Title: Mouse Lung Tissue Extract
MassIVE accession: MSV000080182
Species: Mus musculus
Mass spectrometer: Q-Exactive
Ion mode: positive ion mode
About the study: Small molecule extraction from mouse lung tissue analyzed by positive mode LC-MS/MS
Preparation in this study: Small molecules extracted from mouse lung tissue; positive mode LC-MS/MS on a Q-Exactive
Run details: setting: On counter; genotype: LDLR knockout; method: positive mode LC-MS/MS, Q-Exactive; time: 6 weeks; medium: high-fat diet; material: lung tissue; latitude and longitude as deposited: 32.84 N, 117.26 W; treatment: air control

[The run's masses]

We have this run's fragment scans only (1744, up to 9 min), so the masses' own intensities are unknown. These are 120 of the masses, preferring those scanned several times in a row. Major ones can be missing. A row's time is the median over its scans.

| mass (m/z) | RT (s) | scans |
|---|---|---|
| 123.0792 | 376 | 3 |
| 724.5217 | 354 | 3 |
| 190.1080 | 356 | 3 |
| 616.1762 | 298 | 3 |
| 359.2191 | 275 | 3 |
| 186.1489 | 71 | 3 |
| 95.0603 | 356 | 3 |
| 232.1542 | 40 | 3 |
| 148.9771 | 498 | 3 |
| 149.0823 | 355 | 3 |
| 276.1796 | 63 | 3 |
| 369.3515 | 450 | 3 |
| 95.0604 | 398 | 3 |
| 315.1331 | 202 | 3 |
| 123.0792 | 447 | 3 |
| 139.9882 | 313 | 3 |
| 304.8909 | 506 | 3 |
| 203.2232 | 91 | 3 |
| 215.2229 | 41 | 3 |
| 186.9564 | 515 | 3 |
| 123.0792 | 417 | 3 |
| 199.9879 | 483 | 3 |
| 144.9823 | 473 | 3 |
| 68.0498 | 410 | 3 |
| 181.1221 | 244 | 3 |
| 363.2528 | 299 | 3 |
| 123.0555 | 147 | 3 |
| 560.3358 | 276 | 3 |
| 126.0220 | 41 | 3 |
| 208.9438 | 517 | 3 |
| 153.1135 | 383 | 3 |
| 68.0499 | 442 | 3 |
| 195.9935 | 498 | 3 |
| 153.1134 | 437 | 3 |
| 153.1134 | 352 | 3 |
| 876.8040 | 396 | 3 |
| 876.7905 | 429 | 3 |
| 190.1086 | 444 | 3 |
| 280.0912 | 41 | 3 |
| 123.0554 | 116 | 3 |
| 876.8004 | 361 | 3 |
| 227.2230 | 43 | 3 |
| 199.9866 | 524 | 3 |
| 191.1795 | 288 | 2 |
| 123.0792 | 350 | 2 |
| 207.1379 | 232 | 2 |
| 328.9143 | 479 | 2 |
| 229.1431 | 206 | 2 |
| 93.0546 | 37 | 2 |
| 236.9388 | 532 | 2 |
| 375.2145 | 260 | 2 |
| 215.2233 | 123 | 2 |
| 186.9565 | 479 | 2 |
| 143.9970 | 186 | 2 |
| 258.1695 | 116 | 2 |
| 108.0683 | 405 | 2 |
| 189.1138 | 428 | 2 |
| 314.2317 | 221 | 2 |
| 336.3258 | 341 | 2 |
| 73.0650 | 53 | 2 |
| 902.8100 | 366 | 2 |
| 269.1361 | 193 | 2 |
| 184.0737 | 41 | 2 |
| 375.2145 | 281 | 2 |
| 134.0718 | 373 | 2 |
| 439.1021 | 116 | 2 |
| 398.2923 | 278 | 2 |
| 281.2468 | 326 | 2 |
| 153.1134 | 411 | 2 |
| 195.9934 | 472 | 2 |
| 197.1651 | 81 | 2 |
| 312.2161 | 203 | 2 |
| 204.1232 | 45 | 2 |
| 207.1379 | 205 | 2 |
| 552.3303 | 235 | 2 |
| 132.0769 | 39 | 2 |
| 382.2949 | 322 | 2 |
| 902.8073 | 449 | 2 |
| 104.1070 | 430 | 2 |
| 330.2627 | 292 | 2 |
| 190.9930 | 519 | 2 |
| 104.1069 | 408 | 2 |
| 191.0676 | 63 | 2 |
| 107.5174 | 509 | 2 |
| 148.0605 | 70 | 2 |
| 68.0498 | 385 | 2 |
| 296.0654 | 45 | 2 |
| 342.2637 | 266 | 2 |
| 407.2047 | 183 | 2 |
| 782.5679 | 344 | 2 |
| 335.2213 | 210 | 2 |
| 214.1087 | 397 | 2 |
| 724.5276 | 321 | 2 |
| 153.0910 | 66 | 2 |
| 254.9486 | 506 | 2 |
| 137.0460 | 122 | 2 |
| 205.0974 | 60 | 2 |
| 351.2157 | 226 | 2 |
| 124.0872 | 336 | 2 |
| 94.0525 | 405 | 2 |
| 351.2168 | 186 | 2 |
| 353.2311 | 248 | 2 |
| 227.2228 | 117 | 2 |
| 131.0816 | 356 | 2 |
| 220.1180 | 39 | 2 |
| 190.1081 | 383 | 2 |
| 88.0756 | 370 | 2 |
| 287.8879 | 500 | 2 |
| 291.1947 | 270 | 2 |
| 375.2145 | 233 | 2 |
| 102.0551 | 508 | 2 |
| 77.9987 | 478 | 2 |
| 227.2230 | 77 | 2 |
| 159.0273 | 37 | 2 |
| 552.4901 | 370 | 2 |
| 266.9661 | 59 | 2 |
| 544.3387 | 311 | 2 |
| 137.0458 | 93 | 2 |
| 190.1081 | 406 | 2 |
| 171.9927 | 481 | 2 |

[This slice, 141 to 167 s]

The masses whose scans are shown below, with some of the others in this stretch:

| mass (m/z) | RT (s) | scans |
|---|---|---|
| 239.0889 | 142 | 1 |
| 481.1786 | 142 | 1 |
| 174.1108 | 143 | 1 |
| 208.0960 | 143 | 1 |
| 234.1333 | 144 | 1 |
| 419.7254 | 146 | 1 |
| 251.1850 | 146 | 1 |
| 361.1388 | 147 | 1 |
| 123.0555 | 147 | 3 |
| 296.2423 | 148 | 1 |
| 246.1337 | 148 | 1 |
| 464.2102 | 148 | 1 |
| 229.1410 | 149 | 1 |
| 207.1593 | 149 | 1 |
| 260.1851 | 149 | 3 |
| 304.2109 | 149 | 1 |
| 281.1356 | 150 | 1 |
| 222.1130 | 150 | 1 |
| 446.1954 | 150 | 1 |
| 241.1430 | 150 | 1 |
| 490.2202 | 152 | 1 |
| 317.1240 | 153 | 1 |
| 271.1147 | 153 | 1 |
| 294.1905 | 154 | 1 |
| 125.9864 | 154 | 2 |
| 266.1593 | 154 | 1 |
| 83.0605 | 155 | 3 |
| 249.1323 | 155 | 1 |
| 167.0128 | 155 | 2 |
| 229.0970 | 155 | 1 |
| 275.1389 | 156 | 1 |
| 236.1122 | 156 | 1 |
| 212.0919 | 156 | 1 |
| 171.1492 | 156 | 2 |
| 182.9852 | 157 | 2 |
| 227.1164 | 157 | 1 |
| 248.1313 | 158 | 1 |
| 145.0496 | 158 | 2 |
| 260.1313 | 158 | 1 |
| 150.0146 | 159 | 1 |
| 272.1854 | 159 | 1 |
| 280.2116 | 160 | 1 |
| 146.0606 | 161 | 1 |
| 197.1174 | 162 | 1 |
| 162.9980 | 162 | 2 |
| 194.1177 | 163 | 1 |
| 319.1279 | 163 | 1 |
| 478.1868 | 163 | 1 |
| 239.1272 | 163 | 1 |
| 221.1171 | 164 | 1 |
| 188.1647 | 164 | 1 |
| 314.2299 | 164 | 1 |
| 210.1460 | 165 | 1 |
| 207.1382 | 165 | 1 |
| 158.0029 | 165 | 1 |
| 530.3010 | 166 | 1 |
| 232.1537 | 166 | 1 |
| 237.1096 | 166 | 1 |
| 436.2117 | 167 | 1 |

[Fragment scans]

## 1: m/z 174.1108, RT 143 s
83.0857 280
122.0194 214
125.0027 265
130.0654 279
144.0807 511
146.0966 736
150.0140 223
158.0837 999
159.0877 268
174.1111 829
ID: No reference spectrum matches. Formula: undetermined. Fragments with one fitting formula: 83.0857 C6H11+.

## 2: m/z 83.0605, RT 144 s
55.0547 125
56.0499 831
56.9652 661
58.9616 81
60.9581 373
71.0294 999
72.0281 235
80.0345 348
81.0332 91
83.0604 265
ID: Tentative composition C4H7N2+. This spectrum alone may not be enough to confirm it. Much of the strong signal is not assigned to this ion.

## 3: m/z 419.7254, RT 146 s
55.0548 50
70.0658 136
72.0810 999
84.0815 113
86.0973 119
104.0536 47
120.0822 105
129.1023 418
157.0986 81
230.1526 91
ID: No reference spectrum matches. Formula: undetermined. Fragments with one fitting formula: 86.0973 C5H12N+, 84.0815 C5H10N+, 72.0810 C4H10N+, 70.0658 C4H8N+.

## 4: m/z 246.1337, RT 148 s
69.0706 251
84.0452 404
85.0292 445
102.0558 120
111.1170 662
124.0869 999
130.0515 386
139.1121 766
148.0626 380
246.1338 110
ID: Ion C11H20NO5+, likely [M+H]+ of C11H19NO5; structure open. Likely class: Carboxylic acids and derivatives.
Structure candidates for C11H19NO5 [M+H]+, most likely first:
- 18% Glu-C6:0, CCCCCC(=O)NC(CCC(=O)O)C(=O)O
- 13% 2-(3-methylpentanoylamino)pentanedioic acid, CCC(C)CC(=O)NC(CCC(=O)O)C(=O)O
- 7% 2-(2-ethylbutanoylamino)pentanedioic acid, CCC(CC)C(=O)NC(CCC(=O)O)C(=O)O
- 62% other
Peak assignments:
- m/z 69.0706 C5H9+
- m/z 84.0452 C4H6NO+
- m/z 85.0292 C4H5O2+
- m/z 102.0558 C4H8NO2+
- m/z 111.1170 C8H15+
- m/z 139.1121 C9H15O+
- m/z 246.1338 C11H20NO5+ (precursor)

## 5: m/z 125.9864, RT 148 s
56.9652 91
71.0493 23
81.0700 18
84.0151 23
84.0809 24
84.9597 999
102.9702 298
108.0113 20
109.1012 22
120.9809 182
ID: Probably not a sample metabolite as such: calcium adduct ion, CaC3H4NO2+.

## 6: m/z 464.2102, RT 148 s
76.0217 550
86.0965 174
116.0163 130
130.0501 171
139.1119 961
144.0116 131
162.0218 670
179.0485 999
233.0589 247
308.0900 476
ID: [M+H]+ of C19H33N3O8S; probably 4-hydroxynonenal glutathione, CCCCCC(O)C(CC=O)SCC(NC(=O)CCC(N)C(=O)O)C(=O)NCC(=O)O or a near isomer. Likely class: Carboxylic acids and derivatives.
Peak assignments:
- m/z 76.0217 C2H6NS+
- m/z 86.0965 C5H12N+
- m/z 116.0163 C4H6NOS+
- m/z 130.0501 C5H8NO3+
- m/z 139.1119 C9H15O+
- m/z 144.0116 C5H6NO2S+
- m/z 162.0218 C5H8NO3S+
- m/z 308.0900 C10H18N3O6S+

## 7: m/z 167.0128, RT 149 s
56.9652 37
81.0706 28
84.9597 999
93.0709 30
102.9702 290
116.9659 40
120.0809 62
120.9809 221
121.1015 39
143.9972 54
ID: Reads as inorganic or metal-containing ion.

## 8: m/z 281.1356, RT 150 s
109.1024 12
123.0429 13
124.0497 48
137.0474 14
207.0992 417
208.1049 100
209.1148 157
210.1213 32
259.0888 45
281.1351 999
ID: Tentative composition C13H22NaO5+.
Peak assignments:
- m/z 207.0992 C10H16NaO3+ loss of C3H6O2
- m/z 209.1148 C10H18NaO3+ loss of C3H4O2
- m/z 281.1351 C13H22NaO5+ (precursor)

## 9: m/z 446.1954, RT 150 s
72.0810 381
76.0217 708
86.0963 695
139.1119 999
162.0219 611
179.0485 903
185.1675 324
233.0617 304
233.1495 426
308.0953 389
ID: C19H31N3O7S, [M+H]+: *NC(CCC(=O)NC(CS)C(=O)NCC(=O)O)C(=O)O with * = one 9:1 acyl chain or an isomer (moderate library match).
Peak assignments:
- m/z 72.0810 C4H10N+
- m/z 76.0217 C2H6NS+
- m/z 86.0963 C5H12N+
- m/z 139.1119 C9H15O+
- m/z 162.0219 C5H8NO3S+
- m/z 233.1495 C10H21N2O4+

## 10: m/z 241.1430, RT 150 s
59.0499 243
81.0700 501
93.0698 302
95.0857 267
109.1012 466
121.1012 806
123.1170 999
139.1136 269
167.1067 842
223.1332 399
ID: Tentative composition C13H21O4+.
Peak assignments:
- m/z 59.0499 C3H7O+
- m/z 81.0700 C6H9+
- m/z 93.0698 C7H9+
- m/z 95.0857 C7H11+
- m/z 109.1012 C8H13+
- m/z 121.1012 C9H13+
- m/z 123.1170 C9H15+
- m/z 167.1067 C10H15O2+ loss of C3H6O2
- m/z 223.1332 C13H19O3+ loss of H2O

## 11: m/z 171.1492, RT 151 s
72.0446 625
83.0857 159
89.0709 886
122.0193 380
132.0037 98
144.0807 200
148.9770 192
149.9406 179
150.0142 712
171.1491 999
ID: Tentatively 3-Cyclohexyl-1,1-dimethylurea, CN(C)C(=O)NC1CCCCC1 (C9H18N2O, [M+H]+).

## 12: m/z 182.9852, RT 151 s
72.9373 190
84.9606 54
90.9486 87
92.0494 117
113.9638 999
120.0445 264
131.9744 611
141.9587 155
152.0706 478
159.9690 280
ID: Reads as inorganic or metal-containing ion.

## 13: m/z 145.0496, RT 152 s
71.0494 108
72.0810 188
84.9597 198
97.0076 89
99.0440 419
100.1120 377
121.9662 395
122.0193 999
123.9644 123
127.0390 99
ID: Composition C6H9O4+; not identified further. Much of the strong signal is not assigned to this ion.

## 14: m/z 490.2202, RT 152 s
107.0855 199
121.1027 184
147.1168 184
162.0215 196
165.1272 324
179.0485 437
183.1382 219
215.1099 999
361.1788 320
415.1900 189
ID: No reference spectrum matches. Formula: undetermined. Losses from the precursor: C2H5NO2 to 415.1900, C5H7NO3 to 361.1788. Fragments with one fitting formula: 147.1168 C11H15+, 107.0855 C8H11+.

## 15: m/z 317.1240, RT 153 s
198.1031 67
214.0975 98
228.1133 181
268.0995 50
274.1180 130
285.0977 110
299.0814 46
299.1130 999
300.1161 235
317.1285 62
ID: Ion C15H17N4O4+, likely [M+H]+ of C15H16N4O4; structure open. Likely class: Pteridines and derivatives.
Peak assignments:
- m/z 198.1031 C12H12N3+
- m/z 214.0975 C12H12N3O+
- m/z 228.1133 C13H14N3O+ loss of C2H3NO3
- m/z 274.1180 C14H16N3O3+ loss of HNCO
- m/z 285.0977 C14H13N4O3+ loss of CH4O
- m/z 299.1130 C15H15N4O3+ loss of H2O

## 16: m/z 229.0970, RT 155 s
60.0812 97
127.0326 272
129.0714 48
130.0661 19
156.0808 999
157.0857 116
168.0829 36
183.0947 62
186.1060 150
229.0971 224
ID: Ion C13H13N2O2+, likely [M+H]+ of C13H12N2O2; structure open.
Structure candidates for C13H12N2O2 [M+H]+, most likely first:
- 10% 1,2,3,4-tetrahydroazepino[4,5-b]indole-2-carboxylic acid, O=C(O)C1CC2=c3ccccc3=NC2=CCN1
- 5% CC1=NC(C(=O)O)Cc2c1[nH]c1ccccc21
- 3% O=C(O)C1Cc2nc3ccccc3cc2CN1 (in silico)
- 82% other
Peak assignments:
- m/z 156.0808 C11H10N+ loss of C2H3NO2
- m/z 229.0971 C13H13N2O2+ (precursor)

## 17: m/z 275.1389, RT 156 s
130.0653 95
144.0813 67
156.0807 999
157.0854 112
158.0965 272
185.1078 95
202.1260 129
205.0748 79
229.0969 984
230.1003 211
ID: Tentative composition C15H19N2O3+.
Peak assignments:
- m/z 130.0653 C9H8N+
- m/z 144.0813 C10H10N+
- m/z 156.0807 C11H10N+
- m/z 158.0965 C11H12N+
- m/z 185.1078 C12H13N2+ loss of C3H6O3
- m/z 205.0748 C14H9N2+
- m/z 229.0969 C13H13N2O2+ loss of C2H6O

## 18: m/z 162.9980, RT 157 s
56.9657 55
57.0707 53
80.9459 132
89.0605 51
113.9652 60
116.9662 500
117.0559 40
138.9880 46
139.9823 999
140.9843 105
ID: Reads as inorganic or metal-containing ion.

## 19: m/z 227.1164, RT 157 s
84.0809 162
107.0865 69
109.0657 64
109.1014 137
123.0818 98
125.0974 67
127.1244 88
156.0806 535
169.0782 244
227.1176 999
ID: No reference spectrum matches. Formula: undetermined. Fragments with one fitting formula: 156.0806 C11H10N+, 109.1014 C8H13+, 109.0657 C7H9O+, 107.0865 C8H11+, 84.0809 C5H10N+. Commonly read as 84.0809 (lysine or pipecolate immonium), though other structures fit.

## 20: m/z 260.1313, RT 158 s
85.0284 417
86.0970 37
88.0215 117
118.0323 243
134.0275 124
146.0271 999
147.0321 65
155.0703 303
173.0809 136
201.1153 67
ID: Tentative composition C12H22NO3S+.
Peak assignments:
- m/z 85.0284 C4H5O2+
- m/z 88.0215 C3H6NS+
- m/z 118.0323 C4H8NOS+
- m/z 134.0275 C4H8NO2S+
- m/z 146.0271 C5H8NO2S+
- m/z 155.0703 C8H11O3+

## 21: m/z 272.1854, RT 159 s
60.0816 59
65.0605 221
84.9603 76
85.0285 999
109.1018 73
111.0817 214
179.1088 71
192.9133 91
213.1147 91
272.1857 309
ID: Composition C14H26NO4+; not identified further. Likely class: Fatty Acyls.
Peak assignments:
- m/z 60.0816 C3H10N+
- m/z 85.0285 C4H5O2+
- m/z 109.1018 C8H13+
- m/z 111.0817 C7H11O+
- m/z 272.1857 C14H26NO4+ (precursor)

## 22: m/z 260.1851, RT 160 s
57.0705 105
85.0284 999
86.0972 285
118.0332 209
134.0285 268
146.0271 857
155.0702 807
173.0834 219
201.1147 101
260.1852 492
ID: Tentative composition C13H26NO4+. Much of the strong signal is not assigned to this ion.

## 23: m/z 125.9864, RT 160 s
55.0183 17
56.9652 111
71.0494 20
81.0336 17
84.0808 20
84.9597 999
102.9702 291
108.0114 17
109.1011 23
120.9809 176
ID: Probably not a sample metabolite as such: calcium adduct ion, CaC3H4NO2+.

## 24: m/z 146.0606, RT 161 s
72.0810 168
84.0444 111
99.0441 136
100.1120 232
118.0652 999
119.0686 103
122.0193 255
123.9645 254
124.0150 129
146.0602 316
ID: Composition C9H8NO+; not identified further.

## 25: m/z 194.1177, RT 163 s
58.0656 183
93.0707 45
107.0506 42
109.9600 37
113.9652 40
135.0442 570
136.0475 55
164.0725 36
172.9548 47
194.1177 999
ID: Tentative composition C11H16NO2+.
Structure candidates for C11H16NO2 [M]+, most likely first:
- 27% (3-carboxyphenyl)methyl-trimethylazanium, C[N+](C)(C)Cc1cccc(C(=O)O)c1
- 5% (4-carboxyphenyl)methyl-trimethylazanium, C[N+](C)(C)Cc1ccc(C(=O)O)cc1
- 68% other
Peak assignments:
- m/z 58.0656 C3H8N+
- m/z 93.0707 C7H9+
- m/z 135.0442 C8H7O2+ loss of C3H9N
- m/z 194.1177 C11H16NO2+ (precursor)

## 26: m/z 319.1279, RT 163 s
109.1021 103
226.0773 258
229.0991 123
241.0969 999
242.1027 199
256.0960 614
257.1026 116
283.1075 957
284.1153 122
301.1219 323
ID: Ion C16H19N2O5+, likely [M+H]+ of C16H18N2O5; structure open.
Structure candidates for C16H18N2O5 [M+H]+, most likely first:
- 19% C=CC1=C(C)C(=O)NC1(O)C=C1NC(=O)C(CCC(=O)O)=C1C
- 8% C=CC1=C(C)C(=O)NC1=CC1(O)NC(=O)C(CCC(=O)O)=C1C
- 6% C=CC1=C(C)C(O)(C=C2NC(=O)C(CCC(=O)O)=C2C)NC1=O
- 67% other
Peak assignments:
- m/z 109.1021 C8H13+
- m/z 241.0969 C14H13N2O2+ loss of C2H6O3
- m/z 256.0960 C15H14NO3+ loss of CH5NO2
- m/z 283.1075 C16H15N2O3+ loss of 2 H2O
- m/z 284.1153 C16H16N2O3+•

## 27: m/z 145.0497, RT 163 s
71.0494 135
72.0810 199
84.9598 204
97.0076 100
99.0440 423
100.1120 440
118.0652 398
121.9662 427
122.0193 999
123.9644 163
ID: Composition C6H9O4+; not identified further. Much of the strong signal is not assigned to this ion.

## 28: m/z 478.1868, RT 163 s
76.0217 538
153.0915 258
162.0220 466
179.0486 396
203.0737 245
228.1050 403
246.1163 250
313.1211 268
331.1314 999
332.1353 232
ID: Ion C19H32N3O9S+, likely [M+H]+ of C19H31N3O9S; structure open. Likely class: Carboxylic acids and derivatives.
Structure candidates for C19H31N3O9S [M+H]+, most likely first:
- 5% CCCCCC(=O)C(CC(=O)O)SCC(NC(=O)CCC(N)C(=O)O)C(=O)NCC(=O)O (in silico)
- 4% NC(CCC(=O)NC(CSC1CC(=O)OC1CCCCCO)C(=O)NCC(=O)O)C(=O)O (in silico)
- 3% CCCCCC(=O)CC(SCC(NC(=O)CCC(N)C(=O)O)C(=O)NCC(=O)O)C(=O)O (in silico)
- 88% other
Peak assignments:
- m/z 76.0217 C2H6NS+
- m/z 153.0915 C9H13O2+
- m/z 162.0220 C5H8NO3S+
- m/z 203.0737 C9H15O3S+
- m/z 228.1050 C11H18NO2S+
- m/z 246.1163 C11H20NO3S+
- m/z 313.1211 C14H21N2O4S+

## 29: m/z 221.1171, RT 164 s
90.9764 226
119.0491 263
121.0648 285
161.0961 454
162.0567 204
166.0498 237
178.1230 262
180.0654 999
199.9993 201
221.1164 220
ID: Composition C13H17O3+; not identified further. Much of the strong signal is not assigned to this ion.

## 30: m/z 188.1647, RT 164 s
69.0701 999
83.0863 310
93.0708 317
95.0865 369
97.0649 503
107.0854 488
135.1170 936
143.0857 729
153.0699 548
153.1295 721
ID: Composition C10H22NO2+; not identified further.
Peak assignments:
- m/z 69.0701 C5H9+
- m/z 83.0863 C6H11+
- m/z 93.0708 C7H9+
- m/z 95.0865 C7H11+
- m/z 97.0649 C6H9O+
- m/z 107.0854 C8H11+
- m/z 135.1170 C10H15+ loss of 2 H2O + NH3

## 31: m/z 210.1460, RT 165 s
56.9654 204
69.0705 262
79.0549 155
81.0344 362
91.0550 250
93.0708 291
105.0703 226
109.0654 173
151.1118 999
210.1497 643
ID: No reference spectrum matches. Formula: undetermined. Fragments with one fitting formula: 69.0705 C5H9+.

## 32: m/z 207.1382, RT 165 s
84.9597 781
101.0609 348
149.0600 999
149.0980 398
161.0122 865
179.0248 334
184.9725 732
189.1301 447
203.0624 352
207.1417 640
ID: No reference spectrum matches. Formula: undetermined. Fragments with one fitting formula: 101.0609 C5H9O2+.

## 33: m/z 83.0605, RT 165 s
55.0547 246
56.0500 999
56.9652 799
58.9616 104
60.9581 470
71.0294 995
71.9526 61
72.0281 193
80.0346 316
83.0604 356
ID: Tentative composition C4H7N2+. This spectrum alone may not be enough to confirm it. Much of the strong signal is not assigned to this ion.

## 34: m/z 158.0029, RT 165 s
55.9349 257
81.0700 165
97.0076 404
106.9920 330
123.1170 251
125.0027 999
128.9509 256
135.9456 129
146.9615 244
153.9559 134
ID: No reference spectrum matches. Formula: undetermined.

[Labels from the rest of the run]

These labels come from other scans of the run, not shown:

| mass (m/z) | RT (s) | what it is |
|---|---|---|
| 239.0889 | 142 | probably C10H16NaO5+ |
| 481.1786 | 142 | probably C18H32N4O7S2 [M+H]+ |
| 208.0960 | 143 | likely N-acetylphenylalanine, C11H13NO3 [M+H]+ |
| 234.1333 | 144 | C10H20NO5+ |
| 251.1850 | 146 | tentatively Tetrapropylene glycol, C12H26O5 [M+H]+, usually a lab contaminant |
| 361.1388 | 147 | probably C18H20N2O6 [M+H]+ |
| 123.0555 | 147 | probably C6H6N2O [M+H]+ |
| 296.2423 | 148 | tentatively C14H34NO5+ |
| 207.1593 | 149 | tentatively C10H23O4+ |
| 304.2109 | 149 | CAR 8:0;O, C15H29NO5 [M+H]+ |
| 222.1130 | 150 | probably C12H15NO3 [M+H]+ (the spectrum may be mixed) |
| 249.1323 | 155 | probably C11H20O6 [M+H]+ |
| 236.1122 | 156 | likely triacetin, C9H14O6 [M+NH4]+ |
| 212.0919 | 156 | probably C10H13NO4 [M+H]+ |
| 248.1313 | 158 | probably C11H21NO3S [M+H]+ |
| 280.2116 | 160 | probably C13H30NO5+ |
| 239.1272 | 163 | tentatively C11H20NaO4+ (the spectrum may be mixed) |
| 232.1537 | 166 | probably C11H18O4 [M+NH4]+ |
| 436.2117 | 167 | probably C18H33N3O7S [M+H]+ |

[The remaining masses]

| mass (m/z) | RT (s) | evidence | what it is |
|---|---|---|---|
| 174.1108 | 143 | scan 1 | unlabelled |
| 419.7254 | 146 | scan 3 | unlabelled |
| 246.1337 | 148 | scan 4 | probably C11H19NO5 [M+H]+ |
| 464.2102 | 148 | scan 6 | likely 4-hydroxynonenal glutathione or an isomer, C19H33N3O8S [M+H]+ |
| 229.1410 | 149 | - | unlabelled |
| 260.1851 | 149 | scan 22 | tentatively C13H26NO4+ (the spectrum may be mixed) |
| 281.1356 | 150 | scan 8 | tentatively C13H22NaO5+ |
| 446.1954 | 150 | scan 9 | probably C19H31N3O7S [M+H]+ |
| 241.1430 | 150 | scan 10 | tentatively C13H21O4+ |
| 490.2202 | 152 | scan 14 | unlabelled |
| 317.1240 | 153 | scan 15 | probably C15H16N4O4 [M+H]+ |
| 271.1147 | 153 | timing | probably [M+Na]+ of the molecule that gives 249.1323 (C11H20O6) |
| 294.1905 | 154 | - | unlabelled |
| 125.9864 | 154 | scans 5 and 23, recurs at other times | probably a calcium adduct ion (perhaps background, or a peak's tail) |
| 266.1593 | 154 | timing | probably [M+NH4]+ of the molecule that gives 249.1323 (C11H20O6) |
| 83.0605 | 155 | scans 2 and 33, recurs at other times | tentatively C4H7N2+ (the spectrum may be mixed) (perhaps background, or a peak's tail) |
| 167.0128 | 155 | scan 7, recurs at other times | probably an inorganic or metal-containing ion (perhaps background, or a peak's tail) |
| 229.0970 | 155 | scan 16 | probably C13H12N2O2 [M+H]+ |
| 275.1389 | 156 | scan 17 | tentatively C15H19N2O3+ |
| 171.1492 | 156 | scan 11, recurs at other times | tentatively 3-Cyclohexyl-1,1-dimethylurea, C9H18N2O [M+H]+ (perhaps background, or a peak's tail) |
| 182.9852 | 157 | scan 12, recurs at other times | probably an inorganic or metal-containing ion (perhaps background, or a peak's tail) |
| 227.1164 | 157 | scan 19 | unlabelled |
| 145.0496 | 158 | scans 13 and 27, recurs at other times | probably C6H9O4+ (the spectrum may be mixed) (perhaps background, or a peak's tail) |
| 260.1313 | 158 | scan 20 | tentatively C12H22NO3S+ |
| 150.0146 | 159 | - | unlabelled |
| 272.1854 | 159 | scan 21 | C14H26NO4+ |
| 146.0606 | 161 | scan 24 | probably C9H8NO+ |
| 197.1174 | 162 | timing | probably [M+H-H2O]+ of the molecule that gives 232.1537 (C11H18O4) |
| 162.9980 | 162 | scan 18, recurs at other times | probably an inorganic or metal-containing ion (perhaps background, or a peak's tail) |
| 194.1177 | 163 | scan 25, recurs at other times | tentatively C11H16NO2+ (perhaps background, or a peak's tail) |
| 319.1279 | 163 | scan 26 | probably C16H18N2O5 [M+H]+ |
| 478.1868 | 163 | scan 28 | probably C19H31N3O9S [M+H]+ |
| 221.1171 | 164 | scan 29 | probably C13H17O3+ (the spectrum may be mixed) |
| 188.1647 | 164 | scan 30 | C10H22NO2+ |
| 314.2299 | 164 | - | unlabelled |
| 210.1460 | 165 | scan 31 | unlabelled |
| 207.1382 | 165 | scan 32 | unlabelled |
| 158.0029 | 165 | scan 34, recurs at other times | unlabelled (perhaps background, or a peak's tail) |
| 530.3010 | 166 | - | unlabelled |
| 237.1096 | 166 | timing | probably [M+Na]+ of the molecule that gives 232.1537 (C11H18O4) |

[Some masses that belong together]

- At 155 s, 3 masses probably come from one molecule, C11H20O6: 249.1323 [M+H]+, 271.1147 [M+Na]+ and 266.1593 [M+NH4]+.
- At 166 s, 3 masses probably come from one molecule, C11H18O4: 232.1537 [M+NH4]+, 237.1096 [M+Na]+ and 197.1174 [M+H-H2O]+.